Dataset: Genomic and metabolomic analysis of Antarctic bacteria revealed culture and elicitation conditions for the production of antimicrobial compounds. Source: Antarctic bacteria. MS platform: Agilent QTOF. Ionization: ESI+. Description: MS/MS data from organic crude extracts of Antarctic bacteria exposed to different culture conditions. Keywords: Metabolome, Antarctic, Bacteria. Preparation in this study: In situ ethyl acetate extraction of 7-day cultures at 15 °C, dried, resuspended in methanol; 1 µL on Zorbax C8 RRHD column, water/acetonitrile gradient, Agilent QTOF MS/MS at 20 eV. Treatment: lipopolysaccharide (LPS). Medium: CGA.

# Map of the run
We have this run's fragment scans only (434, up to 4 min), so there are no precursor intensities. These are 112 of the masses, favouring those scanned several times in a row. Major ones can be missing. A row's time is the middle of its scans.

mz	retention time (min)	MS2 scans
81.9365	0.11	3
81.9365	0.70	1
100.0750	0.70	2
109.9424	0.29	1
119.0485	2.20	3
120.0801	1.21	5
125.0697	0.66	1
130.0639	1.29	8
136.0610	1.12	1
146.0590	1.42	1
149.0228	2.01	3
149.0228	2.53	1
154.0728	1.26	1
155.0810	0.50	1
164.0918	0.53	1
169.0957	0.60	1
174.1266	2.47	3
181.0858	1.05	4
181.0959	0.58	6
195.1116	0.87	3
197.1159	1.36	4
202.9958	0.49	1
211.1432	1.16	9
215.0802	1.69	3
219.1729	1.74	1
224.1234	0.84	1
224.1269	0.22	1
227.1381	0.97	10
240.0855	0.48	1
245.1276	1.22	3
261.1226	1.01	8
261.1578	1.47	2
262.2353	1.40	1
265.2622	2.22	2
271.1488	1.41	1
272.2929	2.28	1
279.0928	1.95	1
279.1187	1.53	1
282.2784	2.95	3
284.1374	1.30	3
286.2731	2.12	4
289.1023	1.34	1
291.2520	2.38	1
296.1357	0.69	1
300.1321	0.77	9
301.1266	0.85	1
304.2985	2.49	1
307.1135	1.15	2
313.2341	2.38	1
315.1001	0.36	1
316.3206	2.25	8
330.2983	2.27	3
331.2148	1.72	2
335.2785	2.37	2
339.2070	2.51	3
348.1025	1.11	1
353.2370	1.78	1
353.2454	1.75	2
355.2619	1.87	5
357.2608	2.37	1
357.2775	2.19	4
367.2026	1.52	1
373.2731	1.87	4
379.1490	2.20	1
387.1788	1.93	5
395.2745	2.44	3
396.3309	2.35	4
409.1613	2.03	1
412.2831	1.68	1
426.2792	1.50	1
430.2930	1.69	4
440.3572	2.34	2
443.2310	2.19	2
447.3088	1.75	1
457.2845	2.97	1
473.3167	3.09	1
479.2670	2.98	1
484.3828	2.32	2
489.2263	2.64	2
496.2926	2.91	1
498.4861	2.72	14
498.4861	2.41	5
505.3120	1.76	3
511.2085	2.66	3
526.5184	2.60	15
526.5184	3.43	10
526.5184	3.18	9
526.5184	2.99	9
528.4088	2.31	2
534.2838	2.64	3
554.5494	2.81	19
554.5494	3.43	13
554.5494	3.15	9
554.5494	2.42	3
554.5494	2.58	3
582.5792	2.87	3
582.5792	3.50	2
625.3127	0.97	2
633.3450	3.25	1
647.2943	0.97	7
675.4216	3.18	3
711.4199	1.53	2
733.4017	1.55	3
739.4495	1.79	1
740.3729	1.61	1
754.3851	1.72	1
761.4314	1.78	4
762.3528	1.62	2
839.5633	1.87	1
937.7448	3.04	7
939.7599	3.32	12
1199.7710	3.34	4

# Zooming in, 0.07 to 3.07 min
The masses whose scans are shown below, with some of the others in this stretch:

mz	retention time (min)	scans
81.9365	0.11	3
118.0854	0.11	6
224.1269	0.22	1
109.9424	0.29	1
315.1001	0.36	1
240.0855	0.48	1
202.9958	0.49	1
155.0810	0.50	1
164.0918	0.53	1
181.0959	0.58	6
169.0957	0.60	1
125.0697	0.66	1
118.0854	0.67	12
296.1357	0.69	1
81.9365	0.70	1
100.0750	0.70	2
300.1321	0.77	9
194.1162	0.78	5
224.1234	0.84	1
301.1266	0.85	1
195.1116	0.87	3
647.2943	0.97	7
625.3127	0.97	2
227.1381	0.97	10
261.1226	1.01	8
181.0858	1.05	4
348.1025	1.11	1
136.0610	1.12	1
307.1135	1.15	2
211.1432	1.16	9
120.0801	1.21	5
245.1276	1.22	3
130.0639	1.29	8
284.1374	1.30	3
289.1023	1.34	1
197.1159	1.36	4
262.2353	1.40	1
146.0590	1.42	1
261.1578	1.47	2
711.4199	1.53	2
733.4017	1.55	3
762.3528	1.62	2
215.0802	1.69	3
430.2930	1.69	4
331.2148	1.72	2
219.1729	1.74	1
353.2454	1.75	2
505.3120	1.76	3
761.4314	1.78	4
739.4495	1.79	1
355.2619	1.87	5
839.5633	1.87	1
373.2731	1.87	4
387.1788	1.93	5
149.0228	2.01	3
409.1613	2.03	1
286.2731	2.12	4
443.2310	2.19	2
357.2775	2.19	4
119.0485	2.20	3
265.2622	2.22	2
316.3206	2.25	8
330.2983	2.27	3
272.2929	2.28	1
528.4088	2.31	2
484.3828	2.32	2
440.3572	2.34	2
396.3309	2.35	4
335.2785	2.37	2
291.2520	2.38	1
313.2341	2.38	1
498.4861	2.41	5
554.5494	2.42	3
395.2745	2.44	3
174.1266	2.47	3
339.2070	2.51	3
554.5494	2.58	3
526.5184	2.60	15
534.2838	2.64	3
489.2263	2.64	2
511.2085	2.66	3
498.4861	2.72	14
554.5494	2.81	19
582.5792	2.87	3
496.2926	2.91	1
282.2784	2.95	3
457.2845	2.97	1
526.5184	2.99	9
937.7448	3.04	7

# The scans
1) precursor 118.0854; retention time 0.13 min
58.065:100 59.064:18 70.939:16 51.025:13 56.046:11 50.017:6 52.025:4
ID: The ion is C5H12NO2+. This scan alone may not settle the call. Estimated probability 0.98.

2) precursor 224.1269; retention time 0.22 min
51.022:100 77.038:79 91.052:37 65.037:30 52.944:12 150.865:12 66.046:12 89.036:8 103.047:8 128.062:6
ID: The ion is C12H18NO3+. This scan alone may not settle the call. Estimated probability 0.98.

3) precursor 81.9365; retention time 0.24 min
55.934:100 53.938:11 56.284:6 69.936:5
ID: Reads as inorganic or metal-containing ion. Estimated probability 0.80.

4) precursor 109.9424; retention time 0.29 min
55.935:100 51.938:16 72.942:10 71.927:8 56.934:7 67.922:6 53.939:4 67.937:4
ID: Reads as inorganic or metal-containing ion. Estimated probability 0.80.

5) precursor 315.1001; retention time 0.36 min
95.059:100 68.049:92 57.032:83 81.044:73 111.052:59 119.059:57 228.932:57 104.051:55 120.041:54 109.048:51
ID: By mass alone: 109.048 C3H9O4+, 57.032 C3H5O+.

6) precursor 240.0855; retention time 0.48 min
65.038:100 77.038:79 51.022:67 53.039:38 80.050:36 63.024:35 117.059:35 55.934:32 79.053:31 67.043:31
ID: By mass alone: 80.050 C5H6N+, 53.039 C4H5+.

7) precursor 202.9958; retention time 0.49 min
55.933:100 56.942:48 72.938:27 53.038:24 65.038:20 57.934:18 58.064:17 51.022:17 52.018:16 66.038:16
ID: By mass alone: 52.018 C3H2N+.

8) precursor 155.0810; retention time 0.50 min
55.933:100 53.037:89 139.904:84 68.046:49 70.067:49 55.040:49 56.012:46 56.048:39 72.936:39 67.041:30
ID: Fragment formulas: 56.012 C2H2NO+, 53.037 C4H5+. Best ion formula, uncertain: C7H11N2O2+. Much of the strong signal is not assigned to this ion.

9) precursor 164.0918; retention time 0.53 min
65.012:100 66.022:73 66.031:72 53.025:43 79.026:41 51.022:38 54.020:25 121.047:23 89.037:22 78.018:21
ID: Peaks explained: 65.012 C3HN2+, 51.022 C4H3+. [M+H]+ of C7H9N5, probably 6-dimethylaminopurine, CN(C)c1ncnc2nc[nH]c12. Estimated probability 0.81.
Candidates for C7H9N5 [M+H]+, with the chance of each: 6-dimethylaminopurine, CN(C)c1ncnc2nc[nH]c12, p=81% | none of these, p=19%

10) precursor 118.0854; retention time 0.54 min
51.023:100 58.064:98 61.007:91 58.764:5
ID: Assigned ions: 58.064 C3H8N+, 51.023 C4H3+. The ion is C5H12NO2+. Estimated probability 0.98.

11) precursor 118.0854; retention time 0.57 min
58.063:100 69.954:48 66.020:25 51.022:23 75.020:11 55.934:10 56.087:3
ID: The ion is C5H12NO2+. This scan alone may not settle the call. Much of the strong signal is not assigned to this ion.

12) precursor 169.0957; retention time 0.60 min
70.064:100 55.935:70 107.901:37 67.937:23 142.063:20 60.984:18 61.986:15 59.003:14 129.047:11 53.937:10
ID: The ion is C8H13N2O2+. This scan alone may not settle the call. Much of the strong signal is not assigned to this ion.

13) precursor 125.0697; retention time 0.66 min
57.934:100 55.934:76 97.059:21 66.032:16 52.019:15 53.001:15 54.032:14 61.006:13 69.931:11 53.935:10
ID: Best ion formula, uncertain: C6H9N2O+. This scan alone may not settle the call. Much of the strong signal is not assigned to this ion.

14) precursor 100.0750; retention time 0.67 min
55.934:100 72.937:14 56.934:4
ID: Best ion formula, uncertain: C5H10NO+. Much of the strong signal is not assigned to this ion.

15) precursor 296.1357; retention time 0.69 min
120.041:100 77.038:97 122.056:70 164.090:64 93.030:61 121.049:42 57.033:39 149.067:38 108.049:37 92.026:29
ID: Assigned ions: 77.038 C6H5+, 57.033 C3H5O+. Tentatively N6,N6-Dimethyladenosine, CN(C)c1ncnc2c1ncn2C1OC(CO)C(O)C1O (C12H17N5O4, [M+H]+). Estimated probability 0.58. Likely class: Purine nucleosides.
Candidates for C12H17N5O4 [M+H]+, with the chance of each: N6,N6-Dimethyladenosine, CN(C)c1ncnc2c1ncn2C1OC(CO)C(O)C1O, p=58% | CN(C)c1ncnc2ncn(C3OC(CO)C(O)C3O)c12, p=10% | 2-[6-(dimethylamino)purin-9-yl]oxane-3,4,5-triol, CN(C)c1ncnc2c1ncn2C1OCC(O)C(O)C1O, p=4% | none of these, p=28%

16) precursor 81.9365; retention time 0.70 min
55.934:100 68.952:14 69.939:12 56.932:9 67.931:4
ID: Reads as inorganic or metal-containing ion. Estimated probability 0.80.

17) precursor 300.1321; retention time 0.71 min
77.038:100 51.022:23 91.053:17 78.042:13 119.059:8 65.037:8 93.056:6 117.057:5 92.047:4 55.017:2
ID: Likely formula C16H17N3O3 ([M+H]+, ion C16H18N3O3+). Estimated probability 0.78.

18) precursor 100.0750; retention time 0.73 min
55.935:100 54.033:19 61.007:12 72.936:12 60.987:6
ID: Best ion formula, uncertain: C5H10NO+. Much of the strong signal is not assigned to this ion.

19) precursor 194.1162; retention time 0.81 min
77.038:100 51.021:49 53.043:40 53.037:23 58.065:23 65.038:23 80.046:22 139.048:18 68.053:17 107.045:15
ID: Fragments: 77.038 C6H5+, 53.037 C4H5+, 51.021 C4H3+. Likely formula C11H15NO2 ([M+H]+, ion C11H16NO2+). Estimated probability 0.89.

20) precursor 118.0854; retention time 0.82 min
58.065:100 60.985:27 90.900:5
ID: The ion is C5H12NO2+. Estimated probability 0.97.

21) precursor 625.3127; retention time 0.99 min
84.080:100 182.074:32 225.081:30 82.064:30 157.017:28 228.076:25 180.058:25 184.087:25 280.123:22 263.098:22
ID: By mass alone: 84.080 C5H10N+. Possible markers: 84.080 (lysine or pipecolate immonium).

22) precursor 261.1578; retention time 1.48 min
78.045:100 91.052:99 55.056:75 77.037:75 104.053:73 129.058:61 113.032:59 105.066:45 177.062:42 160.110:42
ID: Likely formula C15H20N2O2 ([M+H]+, ion C15H21N2O2+). This scan alone may not settle the call. Estimated probability 0.75.

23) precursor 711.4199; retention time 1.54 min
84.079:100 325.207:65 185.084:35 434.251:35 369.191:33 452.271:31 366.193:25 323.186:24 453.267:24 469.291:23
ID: By mass alone: 84.079 C5H10N+. Possible markers: 84.079 (lysine or pipecolate immonium).

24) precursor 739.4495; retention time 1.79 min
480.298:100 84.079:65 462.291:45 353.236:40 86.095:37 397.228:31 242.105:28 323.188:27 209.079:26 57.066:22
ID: By mass alone: 86.095 C5H12N+. Possible markers: 86.095 (leucine or isoleucine immonium).

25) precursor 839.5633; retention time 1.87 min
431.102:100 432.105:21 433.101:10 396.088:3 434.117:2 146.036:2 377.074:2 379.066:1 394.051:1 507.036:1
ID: The ion is C48H80NaO10+. This ion alone may not settle the call.

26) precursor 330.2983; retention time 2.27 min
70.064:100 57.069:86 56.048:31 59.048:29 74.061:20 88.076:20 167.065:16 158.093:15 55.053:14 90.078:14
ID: Fragment formulas: 88.076 C4H10NO+, 70.064 C4H8N+, 59.048 C3H7O+, 57.069 C4H9+, 56.048 C3H6N+, 55.053 C4H7+. Likely formula C19H39NO3 ([M+H]+, ion C19H40NO3+). Estimated probability 0.85.

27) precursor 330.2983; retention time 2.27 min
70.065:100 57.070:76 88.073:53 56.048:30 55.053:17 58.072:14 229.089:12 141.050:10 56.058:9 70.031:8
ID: Assigned product ions: 70.065 C4H8N+, 57.070 C4H9+. Likely formula C19H39NO3 ([M+H]+, ion C19H40NO3+). Estimated probability 0.86.

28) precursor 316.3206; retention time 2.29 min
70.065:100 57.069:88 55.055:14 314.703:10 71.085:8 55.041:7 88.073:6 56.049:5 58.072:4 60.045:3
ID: Assigned ions: 70.065 C4H8N+, 57.069 C4H9+, 55.055 C4H7+. Tentatively 2-[2-hydroxyethyl(pentadecyl)amino]ethanol, CCCCCCCCCCCCCCCN(CCO)CCO or a related isomer (C19H41NO2, [M+H]+). Estimated probability 0.55. Likely class: Organonitrogen compounds.

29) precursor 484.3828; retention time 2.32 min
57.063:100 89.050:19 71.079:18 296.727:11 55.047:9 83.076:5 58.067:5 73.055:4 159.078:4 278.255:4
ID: Best ion formula, uncertain: C24H54NO8+. This scan alone may not settle the call. Much of the strong signal is not assigned to this ion.

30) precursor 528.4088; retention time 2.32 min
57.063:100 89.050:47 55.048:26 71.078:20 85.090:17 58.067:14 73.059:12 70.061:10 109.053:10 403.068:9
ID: Best ion formula, uncertain: C26H58NO9+. This scan alone may not settle the call. Much of the strong signal is not assigned to this ion.

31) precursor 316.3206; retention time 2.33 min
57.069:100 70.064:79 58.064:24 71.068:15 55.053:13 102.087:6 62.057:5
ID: Peaks explained: 70.064 C4H8N+, 58.064 C3H8N+, 57.069 C4H9+. Tentatively 2-[2-hydroxyethyl(pentadecyl)amino]ethanol, CCCCCCCCCCCCCCCN(CCO)CCO or a related isomer (C19H41NO2, [M+H]+). Estimated probability 0.53. Likely class: Organonitrogen compounds.

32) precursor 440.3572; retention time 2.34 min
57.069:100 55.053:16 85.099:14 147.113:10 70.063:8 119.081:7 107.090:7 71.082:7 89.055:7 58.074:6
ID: Tentatively CCCCCCCCCCOCCOCCOCCOCCOCCOCCO or a related isomer (C22H46O7, [M+NH4]+). This scan alone may not settle the call. Estimated probability 0.65.

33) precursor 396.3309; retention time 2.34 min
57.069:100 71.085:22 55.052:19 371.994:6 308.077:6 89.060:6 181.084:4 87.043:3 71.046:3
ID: Assigned ions: 71.085 C5H11+, 57.069 C4H9+. Best ion formula, uncertain: C20H46NO6+. Estimated probability 0.68.
Candidates for C20H42O6 [M+NH4]+, with the chance of each: 2-[2-[2-[2-(2-decoxyethoxy)ethoxy]ethoxy]ethoxy]ethanol, CCCCCCCCCCOCCOCCOCCOCCOCCO, p=16% | CCCCC(CC)CCCOCCOCCOCCOCCOCCO, p=6% | CCCCCCC(C)CCOCCOCCOCCOCCOCCO, p=4% | none of these, p=74%

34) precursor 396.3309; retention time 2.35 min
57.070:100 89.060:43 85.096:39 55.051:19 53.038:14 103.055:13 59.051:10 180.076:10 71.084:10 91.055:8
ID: Fragments: 89.060 C4H9O2+, 57.070 C4H9+, 53.038 C4H5+. Likely formula C20H42O6 ([M+NH4]+, ion C20H46NO6+). Estimated probability 0.74. Likely class: Organooxygen compounds.
Candidates for C20H42O6 [M+NH4]+, with the chance of each: 2-[2-[2-[2-(2-decoxyethoxy)ethoxy]ethoxy]ethoxy]ethanol, CCCCCCCCCCOCCOCCOCCOCCOCCO, p=38% | CCCCCCC(C)CCOCCOCCOCCOCCOCCO, p=6% | none of these, p=56%

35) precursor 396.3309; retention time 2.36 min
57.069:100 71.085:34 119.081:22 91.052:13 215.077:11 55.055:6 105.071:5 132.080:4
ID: Likely formula C20H42O6 ([M+NH4]+, ion C20H46NO6+). Estimated probability 0.72. Likely class: Organooxygen compounds. This scan alone may not settle the call.
Candidates for C20H42O6 [M+NH4]+, with the chance of each: 2-[2-[2-[2-(2-decoxyethoxy)ethoxy]ethoxy]ethoxy]ethanol, CCCCCCCCCCOCCOCCOCCOCCOCCO, p=27% | CCCCCCC(C)CCOCCOCCOCCOCCOCCO, p=4% | none of these, p=69%

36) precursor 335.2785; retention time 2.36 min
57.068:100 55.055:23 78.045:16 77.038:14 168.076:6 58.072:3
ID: Peaks explained: 57.068 C4H9+, 55.055 C4H7+. Best ion formula, uncertain: C18H39O5+. Estimated probability 0.72.
Candidates for C18H38O5 [M+H]+, with the chance of each: 2-[2-[2-(2-decoxyethoxy)ethoxy]ethoxy]ethanol, CCCCCCCCCCOCCOCCOCCOCCO, p=25% | 2-[2-[2-[2-(8-methylnonoxy)ethoxy]ethoxy]ethoxy]ethanol, CC(C)CCCCCCCOCCOCCOCCOCCO, p=4% | 2-[2-[2-[2-(3-methylnonoxy)ethoxy]ethoxy]ethoxy]ethanol, CCCCCCC(C)CCOCCOCCOCCOCCO, p=3% | none of these, p=68%

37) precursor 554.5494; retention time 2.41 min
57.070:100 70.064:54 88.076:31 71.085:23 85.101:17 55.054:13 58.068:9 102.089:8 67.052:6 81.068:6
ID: Fragments: 71.085 C5H11+, 57.070 C4H9+. Best ion formula, uncertain: C35H72NO3+. Estimated probability 0.88.

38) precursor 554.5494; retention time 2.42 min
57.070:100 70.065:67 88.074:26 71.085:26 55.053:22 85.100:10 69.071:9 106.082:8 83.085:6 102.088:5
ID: Fragment formulas: 85.100 C6H13+, 83.085 C6H11+, 71.085 C5H11+, 69.071 C5H9+, 57.070 C4H9+, 55.053 C4H7+. Best ion formula, uncertain: C35H72NO3+. Estimated probability 0.88.

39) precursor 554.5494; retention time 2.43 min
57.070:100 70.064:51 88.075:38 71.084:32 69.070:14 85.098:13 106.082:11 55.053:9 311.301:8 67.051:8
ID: Fragment formulas: 71.084 C5H11+, 69.070 C5H9+, 57.070 C4H9+. Best ion formula, uncertain: C35H72NO3+. Estimated probability 0.88.

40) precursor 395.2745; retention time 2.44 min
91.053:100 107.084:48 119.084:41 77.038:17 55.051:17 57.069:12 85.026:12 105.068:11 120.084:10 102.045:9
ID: Best ion formula, uncertain: C23H39O5+. This scan alone may not settle the call. Estimated probability 0.73.
Candidates for C23H38O5 [M+H]+, with the chance of each: Gemeprost, CCCCC(C)(C)C(O)C=CC1C(O)CC(=O)C1CCCCC=CC(=O)OC, p=18% | none of these, p=82%

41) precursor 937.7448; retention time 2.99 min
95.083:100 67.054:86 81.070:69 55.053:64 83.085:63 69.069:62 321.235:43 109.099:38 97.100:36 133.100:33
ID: Peaks explained: 83.085 C6H11+, 81.070 C6H9+, 67.054 C5H7+, 55.053 C4H7+. Best ion formula, uncertain: C57H102NaO8+. Estimated probability 0.59.

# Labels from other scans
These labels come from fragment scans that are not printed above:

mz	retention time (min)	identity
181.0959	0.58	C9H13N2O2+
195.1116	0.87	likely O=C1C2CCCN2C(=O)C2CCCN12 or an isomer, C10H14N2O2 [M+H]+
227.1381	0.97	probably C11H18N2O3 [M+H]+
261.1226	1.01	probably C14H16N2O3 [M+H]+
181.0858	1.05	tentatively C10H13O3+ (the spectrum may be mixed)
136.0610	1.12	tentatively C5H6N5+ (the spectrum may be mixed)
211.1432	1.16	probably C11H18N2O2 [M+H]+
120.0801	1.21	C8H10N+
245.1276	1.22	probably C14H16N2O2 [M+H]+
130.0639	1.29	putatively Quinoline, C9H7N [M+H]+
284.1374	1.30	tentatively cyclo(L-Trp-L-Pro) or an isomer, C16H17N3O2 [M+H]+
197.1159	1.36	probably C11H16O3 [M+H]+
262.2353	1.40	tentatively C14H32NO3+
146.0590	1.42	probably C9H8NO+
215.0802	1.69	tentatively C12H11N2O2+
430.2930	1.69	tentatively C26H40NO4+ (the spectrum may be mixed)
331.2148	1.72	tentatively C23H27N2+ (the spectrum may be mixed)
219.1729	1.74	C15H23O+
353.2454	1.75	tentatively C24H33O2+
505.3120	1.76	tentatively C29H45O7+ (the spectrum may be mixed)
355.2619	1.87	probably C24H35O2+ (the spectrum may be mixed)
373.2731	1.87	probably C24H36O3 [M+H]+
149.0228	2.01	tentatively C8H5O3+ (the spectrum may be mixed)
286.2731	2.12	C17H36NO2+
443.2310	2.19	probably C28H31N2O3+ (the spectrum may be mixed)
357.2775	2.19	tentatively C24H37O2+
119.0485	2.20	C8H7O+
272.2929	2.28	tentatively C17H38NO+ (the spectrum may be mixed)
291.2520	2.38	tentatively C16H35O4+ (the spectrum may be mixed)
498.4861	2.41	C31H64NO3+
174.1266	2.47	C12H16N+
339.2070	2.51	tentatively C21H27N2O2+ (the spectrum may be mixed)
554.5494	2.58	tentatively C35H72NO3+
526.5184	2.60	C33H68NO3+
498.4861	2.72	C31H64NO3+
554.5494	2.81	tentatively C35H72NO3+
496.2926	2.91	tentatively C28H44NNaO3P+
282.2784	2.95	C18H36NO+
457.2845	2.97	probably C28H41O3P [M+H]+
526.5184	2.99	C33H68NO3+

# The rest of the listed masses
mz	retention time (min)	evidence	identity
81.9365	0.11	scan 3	probably an inorganic or metal-containing ion
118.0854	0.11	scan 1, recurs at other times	probably C5H12NO2+ (perhaps background, or a peak's tail)
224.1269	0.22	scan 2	probably C12H18NO3+
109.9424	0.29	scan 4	probably an inorganic or metal-containing ion
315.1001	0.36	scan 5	unknown
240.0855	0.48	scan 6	unknown
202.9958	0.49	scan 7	unknown
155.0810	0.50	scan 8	tentatively C7H11N2O2+ (the spectrum may be mixed)
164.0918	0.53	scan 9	likely 6-dimethylaminopurine, C7H9N5 [M+H]+
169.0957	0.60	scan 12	probably C8H13N2O2+ (the spectrum may be mixed)
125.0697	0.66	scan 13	tentatively C6H9N2O+ (the spectrum may be mixed)
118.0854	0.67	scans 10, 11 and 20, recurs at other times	C5H12NO2+ (perhaps background, or a peak's tail)
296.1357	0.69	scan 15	tentatively N6,N6-Dimethyladenosine, C12H17N5O4 [M+H]+
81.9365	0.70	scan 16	probably an inorganic or metal-containing ion
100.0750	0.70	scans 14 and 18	tentatively C5H10NO+ (the spectrum may be mixed)
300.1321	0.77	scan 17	probably C16H17N3O3 [M+H]+
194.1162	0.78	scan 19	probably C11H15NO2 [M+H]+
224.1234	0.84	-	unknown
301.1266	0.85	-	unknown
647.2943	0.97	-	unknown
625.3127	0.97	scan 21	unknown
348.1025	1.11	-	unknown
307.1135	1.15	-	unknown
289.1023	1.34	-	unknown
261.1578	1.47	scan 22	probably C15H20N2O2 [M+H]+
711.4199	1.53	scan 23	unknown
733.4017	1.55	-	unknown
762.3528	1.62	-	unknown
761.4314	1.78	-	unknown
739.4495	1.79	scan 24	unknown
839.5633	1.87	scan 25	probably C48H80NaO10+
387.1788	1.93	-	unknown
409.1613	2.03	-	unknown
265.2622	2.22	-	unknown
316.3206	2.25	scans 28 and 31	tentatively 2-[2-hydroxyethyl(pentadecyl)amino]ethanol or an isomer, C19H41NO2 [M+H]+, usually a lab contaminant
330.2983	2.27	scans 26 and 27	probably C19H39NO3 [M+H]+
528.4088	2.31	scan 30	tentatively C26H58NO9+ (the spectrum may be mixed)
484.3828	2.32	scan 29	tentatively C24H54NO8+ (the spectrum may be mixed)
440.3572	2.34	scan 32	tentatively CCCCCCCCCCOCCOCCOCCOCCOCCOCCO or an isomer, C22H46O7 [M+NH4]+, usually a lab contaminant
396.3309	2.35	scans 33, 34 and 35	probably C20H42O6 [M+NH4]+
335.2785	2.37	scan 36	tentatively C18H39O5+
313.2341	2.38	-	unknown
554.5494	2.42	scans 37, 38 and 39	tentatively C35H72NO3+
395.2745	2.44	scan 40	tentatively C23H39O5+
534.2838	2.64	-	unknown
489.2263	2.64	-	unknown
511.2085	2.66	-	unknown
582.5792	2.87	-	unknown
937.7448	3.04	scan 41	tentatively C57H102NaO8+